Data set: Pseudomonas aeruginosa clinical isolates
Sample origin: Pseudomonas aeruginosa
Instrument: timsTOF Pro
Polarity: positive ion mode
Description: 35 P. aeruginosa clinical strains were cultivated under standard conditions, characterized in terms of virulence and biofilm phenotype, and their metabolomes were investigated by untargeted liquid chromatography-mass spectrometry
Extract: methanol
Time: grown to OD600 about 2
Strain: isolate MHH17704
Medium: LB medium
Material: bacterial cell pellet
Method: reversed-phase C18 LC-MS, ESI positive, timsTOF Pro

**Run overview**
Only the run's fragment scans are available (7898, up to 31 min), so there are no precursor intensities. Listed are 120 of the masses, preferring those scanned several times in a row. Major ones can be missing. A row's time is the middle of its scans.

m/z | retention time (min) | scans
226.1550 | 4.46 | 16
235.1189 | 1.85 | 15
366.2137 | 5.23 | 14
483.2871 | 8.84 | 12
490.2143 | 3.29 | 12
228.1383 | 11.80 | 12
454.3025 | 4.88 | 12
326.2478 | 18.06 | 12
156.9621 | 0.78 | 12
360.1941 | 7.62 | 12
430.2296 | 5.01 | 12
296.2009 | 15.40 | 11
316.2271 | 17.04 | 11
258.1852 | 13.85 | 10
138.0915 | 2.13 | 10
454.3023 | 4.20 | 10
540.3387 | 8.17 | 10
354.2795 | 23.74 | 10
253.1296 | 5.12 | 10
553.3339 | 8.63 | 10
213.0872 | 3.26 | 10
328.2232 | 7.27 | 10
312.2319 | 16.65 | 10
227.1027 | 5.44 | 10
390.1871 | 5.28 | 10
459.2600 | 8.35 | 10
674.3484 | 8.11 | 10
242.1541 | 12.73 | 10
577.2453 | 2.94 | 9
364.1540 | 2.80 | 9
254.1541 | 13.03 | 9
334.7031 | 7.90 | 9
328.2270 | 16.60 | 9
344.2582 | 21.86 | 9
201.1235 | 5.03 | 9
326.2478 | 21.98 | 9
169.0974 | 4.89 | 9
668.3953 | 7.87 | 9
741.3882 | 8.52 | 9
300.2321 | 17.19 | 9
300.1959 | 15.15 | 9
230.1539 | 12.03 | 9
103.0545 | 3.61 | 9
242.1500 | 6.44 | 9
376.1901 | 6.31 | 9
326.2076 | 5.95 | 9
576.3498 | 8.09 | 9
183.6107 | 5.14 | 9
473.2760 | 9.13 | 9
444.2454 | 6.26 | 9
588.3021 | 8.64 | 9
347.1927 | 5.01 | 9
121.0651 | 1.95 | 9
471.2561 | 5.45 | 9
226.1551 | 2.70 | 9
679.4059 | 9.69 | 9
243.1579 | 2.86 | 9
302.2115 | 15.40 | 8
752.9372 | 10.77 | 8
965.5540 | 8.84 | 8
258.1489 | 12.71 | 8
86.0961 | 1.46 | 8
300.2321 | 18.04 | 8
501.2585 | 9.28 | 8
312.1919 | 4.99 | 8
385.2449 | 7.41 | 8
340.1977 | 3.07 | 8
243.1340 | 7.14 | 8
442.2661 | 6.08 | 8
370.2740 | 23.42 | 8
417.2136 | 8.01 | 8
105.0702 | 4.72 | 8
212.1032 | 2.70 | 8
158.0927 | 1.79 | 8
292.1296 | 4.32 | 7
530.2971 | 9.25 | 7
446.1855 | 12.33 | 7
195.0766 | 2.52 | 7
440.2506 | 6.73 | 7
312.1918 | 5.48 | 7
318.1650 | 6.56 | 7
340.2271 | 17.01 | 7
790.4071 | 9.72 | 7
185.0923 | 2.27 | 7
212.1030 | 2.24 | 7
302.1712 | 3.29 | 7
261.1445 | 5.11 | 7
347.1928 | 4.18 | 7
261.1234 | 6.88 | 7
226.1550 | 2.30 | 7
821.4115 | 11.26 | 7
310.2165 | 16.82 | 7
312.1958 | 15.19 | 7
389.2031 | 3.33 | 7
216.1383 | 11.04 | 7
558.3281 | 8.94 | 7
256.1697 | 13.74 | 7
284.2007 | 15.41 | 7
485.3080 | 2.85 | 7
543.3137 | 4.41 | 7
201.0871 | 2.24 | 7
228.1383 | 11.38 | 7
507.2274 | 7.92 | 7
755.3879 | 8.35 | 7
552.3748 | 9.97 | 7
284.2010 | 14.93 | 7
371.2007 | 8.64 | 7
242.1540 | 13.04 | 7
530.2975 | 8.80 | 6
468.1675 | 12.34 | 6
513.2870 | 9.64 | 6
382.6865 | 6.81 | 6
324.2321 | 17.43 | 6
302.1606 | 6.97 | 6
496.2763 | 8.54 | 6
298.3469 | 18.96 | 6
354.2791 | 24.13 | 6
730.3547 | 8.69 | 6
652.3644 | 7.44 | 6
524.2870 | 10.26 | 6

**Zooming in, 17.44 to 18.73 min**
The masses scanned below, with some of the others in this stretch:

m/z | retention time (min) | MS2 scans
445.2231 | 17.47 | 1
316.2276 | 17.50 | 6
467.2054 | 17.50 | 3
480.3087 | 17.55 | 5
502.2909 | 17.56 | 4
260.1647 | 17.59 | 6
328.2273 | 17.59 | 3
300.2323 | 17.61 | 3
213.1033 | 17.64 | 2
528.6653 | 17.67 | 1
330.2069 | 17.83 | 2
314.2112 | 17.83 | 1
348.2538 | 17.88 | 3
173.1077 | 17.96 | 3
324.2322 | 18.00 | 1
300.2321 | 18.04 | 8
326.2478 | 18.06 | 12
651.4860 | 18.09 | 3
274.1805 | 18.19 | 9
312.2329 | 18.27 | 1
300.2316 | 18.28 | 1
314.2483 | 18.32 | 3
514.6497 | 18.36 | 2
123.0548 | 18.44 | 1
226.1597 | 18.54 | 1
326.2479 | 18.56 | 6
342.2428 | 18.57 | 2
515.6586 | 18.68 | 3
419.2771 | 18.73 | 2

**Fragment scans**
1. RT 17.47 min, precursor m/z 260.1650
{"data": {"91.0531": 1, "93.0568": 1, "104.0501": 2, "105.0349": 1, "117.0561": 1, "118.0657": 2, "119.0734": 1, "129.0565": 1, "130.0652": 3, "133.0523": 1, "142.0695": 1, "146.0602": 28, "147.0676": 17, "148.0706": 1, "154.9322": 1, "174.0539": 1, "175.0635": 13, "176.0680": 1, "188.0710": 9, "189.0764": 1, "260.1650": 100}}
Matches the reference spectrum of 2-heptyl-3-hydroxy-4(1H)-Quinolone. Formula C16H21NO2, ion [M+H]+, structure CCCCCCCc1[nH]c2ccccc2c(=O)c1O. No standard was run, so an isomer is possible.
Peak formulas, by exact mass:
- 104.0501 C7H6N+
- 118.0657 C8H8N+
- 130.0652 C9H8N+
- 146.0602 C9H8NO+
- 147.0676 C9H9NO+•
- 175.0635 C10H9NO2+•
- 188.0710 C11H10NO2+ from *CCc1[nH]c2ccccc2c(=O)c1O
- 260.1650 precursor

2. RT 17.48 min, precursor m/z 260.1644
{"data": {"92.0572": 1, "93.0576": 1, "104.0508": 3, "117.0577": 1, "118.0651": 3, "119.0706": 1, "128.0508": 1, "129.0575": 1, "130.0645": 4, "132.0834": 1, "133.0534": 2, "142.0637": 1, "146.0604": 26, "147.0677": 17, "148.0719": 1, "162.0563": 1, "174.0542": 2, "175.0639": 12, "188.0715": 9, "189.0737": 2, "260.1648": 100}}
Likely formula C16H21NO2 ([M+H]+, ion C16H22NO2+). This scan alone may not settle the call. Confidence 0.91.
Peak formulas, by exact mass:
- 118.0651 C8H8N+
- 130.0645 C9H8N+
- 146.0604 C9H8NO+
- 147.0677 C9H9NO+•
- 174.0542 C10H8NO2+
- 175.0639 C10H9NO2+•
- 188.0715 C11H10NO2+
- 260.1648 precursor
Chance of each structure for C16H21NO2 [M+H]+:
- 2-heptyl-3-hydroxy-4(1H)-Quinolone, CCCCCCCc1nc2ccccc2c(O)c1O (33%)
- something else (67%)

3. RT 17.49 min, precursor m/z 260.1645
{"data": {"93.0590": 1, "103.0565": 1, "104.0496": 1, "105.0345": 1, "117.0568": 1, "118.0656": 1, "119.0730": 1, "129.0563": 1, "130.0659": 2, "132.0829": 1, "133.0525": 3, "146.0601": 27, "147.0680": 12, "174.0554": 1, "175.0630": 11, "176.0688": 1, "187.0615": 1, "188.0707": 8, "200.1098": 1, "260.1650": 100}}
Level 2: 2-heptyl-3-hydroxy-4(1H)-Quinolone | C16H21NO2 | [M+H]+ | c1cccc2c(=O)c(O)c(CCCCCCC)[nH]c12 Isomers are not excluded. Belongs to Organoheterocyclic compounds > Quinolines and derivatives.
Peak formulas, by exact mass:
- 104.0496 C7H6N+
- 118.0656 C8H8N+
- 130.0659 C9H8N+
- 133.0525 C8H7NO+•
- 146.0601 C9H8NO+
- 147.0680 C9H9NO+•
- 174.0554 C10H8NO2+ from *Cc1[nH]c2ccccc2c(=O)c1O
- 175.0630 C10H9NO2+•
- 188.0707 C11H10NO2+ from *CCc1[nH]c2ccccc2c(=O)c1O
- 260.1650 precursor

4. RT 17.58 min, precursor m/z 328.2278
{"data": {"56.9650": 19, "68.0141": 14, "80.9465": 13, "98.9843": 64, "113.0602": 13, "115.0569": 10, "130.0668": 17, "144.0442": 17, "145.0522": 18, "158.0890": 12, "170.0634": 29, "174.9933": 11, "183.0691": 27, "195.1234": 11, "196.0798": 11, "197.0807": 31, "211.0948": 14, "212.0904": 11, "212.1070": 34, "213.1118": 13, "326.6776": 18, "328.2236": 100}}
Small ions: 113.0602 C6H9O2+.

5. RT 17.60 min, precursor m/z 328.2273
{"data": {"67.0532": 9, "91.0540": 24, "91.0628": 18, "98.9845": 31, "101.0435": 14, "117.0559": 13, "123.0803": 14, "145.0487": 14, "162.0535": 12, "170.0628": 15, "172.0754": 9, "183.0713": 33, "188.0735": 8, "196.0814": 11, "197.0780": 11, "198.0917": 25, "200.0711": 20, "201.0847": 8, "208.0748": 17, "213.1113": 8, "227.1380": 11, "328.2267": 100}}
Best ion formula, uncertain: C21H30NO2+. This scan alone may not settle the call.

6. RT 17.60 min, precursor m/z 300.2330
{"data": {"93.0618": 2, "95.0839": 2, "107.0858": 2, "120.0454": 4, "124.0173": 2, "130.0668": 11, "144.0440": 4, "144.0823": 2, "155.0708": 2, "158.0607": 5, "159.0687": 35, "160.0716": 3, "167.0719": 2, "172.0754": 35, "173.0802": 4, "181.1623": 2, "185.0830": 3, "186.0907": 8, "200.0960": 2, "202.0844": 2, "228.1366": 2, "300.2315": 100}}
Tentatively 2-Undecyl-4(1H)-quinolinone, CCCCCCCCCCCc1cc(=O)c2ccccc2[nH]1 or a related isomer (C20H29NO, [M+H]+). Confidence 0.56. Likely class: Quinolines and derivatives.
Peak formulas, by exact mass:
- 107.0858 C8H11+
- 120.0454 C7H6NO+
- 144.0440 C9H6NO+
- 158.0607 C10H8NO+
- 159.0687 C10H9NO+•
- 172.0754 C11H10NO+
- 186.0907 C12H12NO+
- 300.2315 precursor

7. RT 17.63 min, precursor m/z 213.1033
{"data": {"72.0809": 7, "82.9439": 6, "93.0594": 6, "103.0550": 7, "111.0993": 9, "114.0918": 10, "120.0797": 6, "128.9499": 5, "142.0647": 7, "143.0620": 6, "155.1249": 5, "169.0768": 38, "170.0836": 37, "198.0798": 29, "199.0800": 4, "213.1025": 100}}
Likely Harmine, COc1ccc2c(c1)[nH]c1c(C)nccc12 or a close isomer (C13H12N2O, [M+H]+). Confidence 0.71.
Peak formulas, by exact mass:
- 103.0550 C8H7+
- 142.0647 C10H8N+
- 169.0768 C11H9N2+
- 170.0836 C11H10N2+•
- 198.0798 C12H10N2O+•
- 213.1025 precursor
Chance of each structure for C13H12N2O [M+H]+:
- Harmine, COc1ccc2c(c1)[nH]c1c(C)nccc12 (36%)
- 4-Methoxy-1-methyl-9h-pyrido[3,4-b]indole, COc1cnc(C)c2[nH]c3ccccc3c12 (12%)
- 6-Methoxyharman, COc1ccc2[nH]c3c(C)nccc3c2c1 (7%)
- something else (45%)

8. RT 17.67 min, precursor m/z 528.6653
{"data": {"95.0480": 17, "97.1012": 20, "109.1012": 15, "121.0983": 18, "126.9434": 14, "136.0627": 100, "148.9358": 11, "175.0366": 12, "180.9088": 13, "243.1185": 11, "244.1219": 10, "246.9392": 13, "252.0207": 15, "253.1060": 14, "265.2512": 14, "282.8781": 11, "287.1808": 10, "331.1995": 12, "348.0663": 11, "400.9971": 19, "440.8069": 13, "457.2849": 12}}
Small ions: 109.1012 C8H13+, 97.1012 C7H13+.

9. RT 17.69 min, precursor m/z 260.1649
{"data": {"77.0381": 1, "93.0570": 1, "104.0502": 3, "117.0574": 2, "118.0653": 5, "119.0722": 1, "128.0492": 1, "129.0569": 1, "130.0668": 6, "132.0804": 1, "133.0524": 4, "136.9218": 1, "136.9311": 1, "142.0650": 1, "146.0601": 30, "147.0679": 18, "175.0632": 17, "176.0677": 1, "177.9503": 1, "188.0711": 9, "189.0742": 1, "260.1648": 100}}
Level 2: 2-heptyl-3-hydroxy-4(1H)-Quinolone | C16H21NO2 | [M+H]+ | C(CCCC)CCc1[nH]c2ccccc2c(=O)c1O. Compound class: Organoheterocyclic compounds > Quinolines and derivatives.
Peak formulas, by exact mass:
- 104.0502 C7H6N+
- 118.0653 C8H8N+
- 133.0524 C8H7NO+•
- 146.0601 C9H8NO+
- 147.0679 C9H9NO+•
- 175.0632 C10H9NO2+•
- 188.0711 C11H10NO2+ from *CCc1[nH]c2ccccc2c(=O)c1O
- 260.1648 precursor

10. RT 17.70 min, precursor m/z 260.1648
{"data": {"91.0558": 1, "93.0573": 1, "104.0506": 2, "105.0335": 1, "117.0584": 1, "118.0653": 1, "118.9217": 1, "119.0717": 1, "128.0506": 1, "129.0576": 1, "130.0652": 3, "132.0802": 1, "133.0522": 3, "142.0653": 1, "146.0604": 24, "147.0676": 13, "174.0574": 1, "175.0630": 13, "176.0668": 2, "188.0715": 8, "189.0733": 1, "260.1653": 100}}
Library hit: 2-heptyl-3-hydroxy-4(1H)-Quinolone; C16H21NO2; [M+H]+; CCCCCCCc1[nH]c2ccccc2c(=O)c1O. No standard was run, so an isomer is possible.
Peak formulas, by exact mass:
- 104.0506 C7H6N+
- 105.0335 C7H5O+
- 118.0653 C8H8N+
- 128.0506 C9H6N+
- 130.0652 C9H8N+
- 132.0802 C9H10N+
- 133.0522 C8H7NO+•
- 142.0653 C10H8N+
- 146.0604 C9H8NO+
- 147.0676 C9H9NO+•
- 175.0630 C10H9NO2+•
- 188.0715 C11H10NO2+ from *CCc1[nH]c2ccccc2c(=O)c1O
- 260.1653 precursor

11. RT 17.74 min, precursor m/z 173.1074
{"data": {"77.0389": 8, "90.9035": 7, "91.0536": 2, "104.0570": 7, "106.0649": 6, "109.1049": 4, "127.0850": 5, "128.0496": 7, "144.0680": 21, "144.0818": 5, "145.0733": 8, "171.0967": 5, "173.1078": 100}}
Composition C11H13N2+; not identified further. Confidence 0.99.
Peak formulas, by exact mass:
- 77.0389 C6H5+
- 91.0536 C7H7+
- 106.0649 C7H8N+
- 128.0496 C9H6N+
- 144.0680 C9H8N2+•
- 144.0818 C10H10N+
- 173.1078 precursor

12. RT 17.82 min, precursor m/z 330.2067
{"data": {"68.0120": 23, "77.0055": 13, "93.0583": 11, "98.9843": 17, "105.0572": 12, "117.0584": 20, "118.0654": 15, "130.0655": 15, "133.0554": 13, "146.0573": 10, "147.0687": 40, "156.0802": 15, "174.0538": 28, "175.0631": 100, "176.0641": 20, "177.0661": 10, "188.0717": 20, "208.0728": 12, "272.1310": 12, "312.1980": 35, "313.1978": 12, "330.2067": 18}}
Composition C20H28NO3+; not identified further. Confidence 0.98.
Peak formulas, by exact mass:
- 93.0583 C6H7N+•
- 105.0572 C7H7N+•
- 117.0584 C8H7N+•
- 118.0654 C8H8N+
- 130.0655 C9H8N+
- 147.0687 C9H9NO+•
- 156.0802 C11H10N+
- 175.0631 C10H9NO2+•
- 188.0717 C11H10NO2+
- 330.2067 precursor

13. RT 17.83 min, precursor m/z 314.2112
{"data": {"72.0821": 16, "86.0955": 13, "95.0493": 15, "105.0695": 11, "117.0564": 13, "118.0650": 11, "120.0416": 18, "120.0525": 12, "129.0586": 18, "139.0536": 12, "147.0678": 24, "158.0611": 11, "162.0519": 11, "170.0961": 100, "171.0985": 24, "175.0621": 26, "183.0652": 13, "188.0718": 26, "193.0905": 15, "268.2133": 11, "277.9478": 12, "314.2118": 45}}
Best ion formula, uncertain: C20H28NO2+. Confidence 0.81.
Peak formulas, by exact mass:
- 95.0493 C6H7O+
- 105.0695 C8H9+
- 118.0650 C8H8N+
- 139.0536 C11H7+
- 147.0678 C9H9NO+•
- 158.0611 C10H8NO+
- 170.0961 C12H12N+
- 175.0621 C10H9NO2+•
- 188.0718 C11H10NO2+
- 314.2118 precursor

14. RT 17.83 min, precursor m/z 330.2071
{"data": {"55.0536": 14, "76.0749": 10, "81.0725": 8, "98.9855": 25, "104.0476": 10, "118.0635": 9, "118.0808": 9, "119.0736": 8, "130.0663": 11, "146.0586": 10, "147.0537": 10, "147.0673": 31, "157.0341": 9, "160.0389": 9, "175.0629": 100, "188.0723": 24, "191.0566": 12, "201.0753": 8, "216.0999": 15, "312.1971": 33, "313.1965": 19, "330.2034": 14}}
Best ion formula, uncertain: C20H28NO3+. Confidence 0.84.
Peak formulas, by exact mass:
- 55.0536 C4H7+
- 76.0749 C3H10NO+
- 130.0663 C9H8N+
- 147.0673 C9H9NO+•
- 160.0389 C9H6NO2+
- 175.0629 C10H9NO2+•
- 312.1971 C20H26NO2+
- 330.2034 precursor

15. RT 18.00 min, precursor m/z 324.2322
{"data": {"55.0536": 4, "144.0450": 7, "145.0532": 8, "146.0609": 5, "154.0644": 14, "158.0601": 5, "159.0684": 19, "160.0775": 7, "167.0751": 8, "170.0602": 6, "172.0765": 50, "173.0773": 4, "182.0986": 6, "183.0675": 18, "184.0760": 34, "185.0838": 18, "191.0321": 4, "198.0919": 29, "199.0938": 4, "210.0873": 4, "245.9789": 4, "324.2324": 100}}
Ranked ion formulas (unconfirmed): C22H30NO+, score 0.88. The first would be C22H29NO as [M+H]+. Assuming C22H30NO+: fragments: 198.0919 C13H12NO+, 184.0760 C12H10NO+, 172.0765 C11H10NO+, 170.0602 C11H8NO+, 158.0601 C10H8NO+, 154.0644 C11H8N+, 146.0609 C9H8NO+, 144.0450 C9H6NO+, 55.0536 C4H7+.

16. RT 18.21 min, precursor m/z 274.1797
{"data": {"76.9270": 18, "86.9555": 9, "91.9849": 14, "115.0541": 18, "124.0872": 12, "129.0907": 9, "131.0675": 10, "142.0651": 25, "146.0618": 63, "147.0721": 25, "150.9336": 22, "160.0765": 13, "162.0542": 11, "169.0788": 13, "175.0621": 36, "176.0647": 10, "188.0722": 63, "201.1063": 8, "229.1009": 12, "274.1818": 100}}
Likely formula C17H23NO2 ([M+H]+, ion C17H24NO2+).

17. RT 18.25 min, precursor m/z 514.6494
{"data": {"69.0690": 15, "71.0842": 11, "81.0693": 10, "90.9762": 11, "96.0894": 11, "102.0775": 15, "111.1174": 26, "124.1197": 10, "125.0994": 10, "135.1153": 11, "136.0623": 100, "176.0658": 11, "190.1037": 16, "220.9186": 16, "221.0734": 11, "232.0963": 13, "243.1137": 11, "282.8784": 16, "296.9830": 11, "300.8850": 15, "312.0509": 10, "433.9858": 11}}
Small ions: 136.0623 C5H6N5+, 111.1174 C8H15+.

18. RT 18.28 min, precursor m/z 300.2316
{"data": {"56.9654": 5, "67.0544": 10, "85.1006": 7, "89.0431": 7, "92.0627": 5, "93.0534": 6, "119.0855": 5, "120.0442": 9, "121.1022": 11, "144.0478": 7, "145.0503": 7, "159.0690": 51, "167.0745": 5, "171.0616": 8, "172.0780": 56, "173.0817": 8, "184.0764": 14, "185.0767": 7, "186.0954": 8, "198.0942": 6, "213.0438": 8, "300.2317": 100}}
Small ions: 119.0855 C9H11+, 67.0544 C5H7+.

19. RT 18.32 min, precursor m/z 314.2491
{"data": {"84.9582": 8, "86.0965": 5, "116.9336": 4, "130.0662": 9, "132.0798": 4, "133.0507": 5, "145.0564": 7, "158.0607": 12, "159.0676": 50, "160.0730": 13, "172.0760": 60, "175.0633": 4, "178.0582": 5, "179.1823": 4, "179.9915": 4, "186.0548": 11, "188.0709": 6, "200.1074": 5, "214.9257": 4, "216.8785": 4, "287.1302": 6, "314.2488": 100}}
Likely formula C21H31NO ([M+H]+, ion C21H32NO+). Confidence 0.89. Likely class: Quinolines and derivatives. This scan alone may not settle the call.
Peak formulas, by exact mass:
- 86.0965 C5H12N+
- 130.0662 C9H8N+
- 158.0607 C10H8NO+
- 159.0676 C10H9NO+•
- 172.0760 C11H10NO+
- 200.1074 C13H14NO+
- 314.2488 precursor

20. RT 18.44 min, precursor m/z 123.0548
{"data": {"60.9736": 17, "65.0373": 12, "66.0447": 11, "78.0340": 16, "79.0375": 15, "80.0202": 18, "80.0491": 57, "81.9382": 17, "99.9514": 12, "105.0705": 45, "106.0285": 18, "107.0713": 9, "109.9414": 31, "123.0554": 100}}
Best ion formula, uncertain: C6H7N2O+. This spectrum alone may not be enough to confirm it.

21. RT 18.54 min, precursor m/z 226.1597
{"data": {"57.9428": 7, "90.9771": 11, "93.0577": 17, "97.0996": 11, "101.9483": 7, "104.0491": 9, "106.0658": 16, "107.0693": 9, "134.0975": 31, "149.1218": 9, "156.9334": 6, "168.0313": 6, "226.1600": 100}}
Best ion formula, uncertain: C16H20N+. Confidence 0.81.
Peak formulas, by exact mass:
- 93.0577 C6H7N+•
- 104.0491 C7H6N+
- 106.0658 C7H8N+
- 134.0975 C9H12N+
- 226.1600 precursor

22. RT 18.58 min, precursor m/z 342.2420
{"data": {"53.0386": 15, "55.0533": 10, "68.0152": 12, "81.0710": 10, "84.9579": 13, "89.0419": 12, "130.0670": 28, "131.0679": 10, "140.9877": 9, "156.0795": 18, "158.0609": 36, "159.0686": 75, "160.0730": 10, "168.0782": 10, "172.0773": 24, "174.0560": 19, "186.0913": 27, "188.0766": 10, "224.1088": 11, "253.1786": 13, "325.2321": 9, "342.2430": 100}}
Small ions: 53.0386 C4H5+.

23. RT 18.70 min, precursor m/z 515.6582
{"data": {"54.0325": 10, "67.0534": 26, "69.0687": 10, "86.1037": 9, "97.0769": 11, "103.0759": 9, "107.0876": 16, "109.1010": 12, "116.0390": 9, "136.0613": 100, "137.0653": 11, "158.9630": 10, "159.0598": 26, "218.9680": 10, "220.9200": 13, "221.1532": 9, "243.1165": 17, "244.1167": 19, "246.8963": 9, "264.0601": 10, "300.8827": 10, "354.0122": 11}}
Small ions: 109.1010 C8H13+, 103.0759 C5H11O2+.

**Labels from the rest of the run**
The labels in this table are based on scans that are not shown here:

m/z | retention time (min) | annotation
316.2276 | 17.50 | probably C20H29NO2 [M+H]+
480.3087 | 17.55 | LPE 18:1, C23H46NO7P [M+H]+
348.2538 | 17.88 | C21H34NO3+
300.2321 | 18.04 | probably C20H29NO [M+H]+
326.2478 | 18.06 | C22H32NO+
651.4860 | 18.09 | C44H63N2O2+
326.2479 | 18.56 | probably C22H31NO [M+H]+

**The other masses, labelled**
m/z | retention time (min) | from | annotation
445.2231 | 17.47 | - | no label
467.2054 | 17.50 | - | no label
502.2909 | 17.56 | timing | probably [M+Na]+ of the molecule that gives 480.3087 (LPE 18:1)
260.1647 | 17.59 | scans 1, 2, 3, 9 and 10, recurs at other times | putatively 2-heptyl-3-hydroxy-4(1H)-Quinolone, C16H21NO2 [M+H]+ (perhaps background, or a peak's tail)
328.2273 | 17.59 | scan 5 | tentatively C21H30NO2+
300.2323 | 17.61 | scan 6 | tentatively 2-Undecyl-4(1H)-quinolinone or an isomer, C20H29NO [M+H]+
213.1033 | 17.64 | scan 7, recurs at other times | likely Harmine or an isomer, C13H12N2O [M+H]+ (perhaps background, or a peak's tail)
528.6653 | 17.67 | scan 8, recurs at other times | no label (perhaps background, or a peak's tail)
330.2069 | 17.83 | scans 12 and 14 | C20H28NO3+
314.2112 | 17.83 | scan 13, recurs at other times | tentatively C20H28NO2+ (perhaps background, or a peak's tail)
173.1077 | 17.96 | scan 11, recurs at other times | C11H13N2+ (perhaps background, or a peak's tail)
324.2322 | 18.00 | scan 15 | no label
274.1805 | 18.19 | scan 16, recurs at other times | probably C17H23NO2 [M+H]+ (perhaps background, or a peak's tail)
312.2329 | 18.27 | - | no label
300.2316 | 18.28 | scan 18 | no label
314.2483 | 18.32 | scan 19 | probably C21H31NO [M+H]+
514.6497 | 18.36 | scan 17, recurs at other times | no label (perhaps background, or a peak's tail)
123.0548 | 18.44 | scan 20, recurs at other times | tentatively C6H7N2O+ (perhaps background, or a peak's tail)
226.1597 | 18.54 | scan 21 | tentatively C16H20N+
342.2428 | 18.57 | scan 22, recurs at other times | no label (perhaps background, or a peak's tail)
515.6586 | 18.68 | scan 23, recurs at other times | no label (perhaps background, or a peak's tail)
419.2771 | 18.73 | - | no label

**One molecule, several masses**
- At 17.55 min, 2 masses probably come from one molecule, LPE 18:1 (C23H46NO7P): 480.3087 [M+H]+ and 502.2909 [M+Na]+.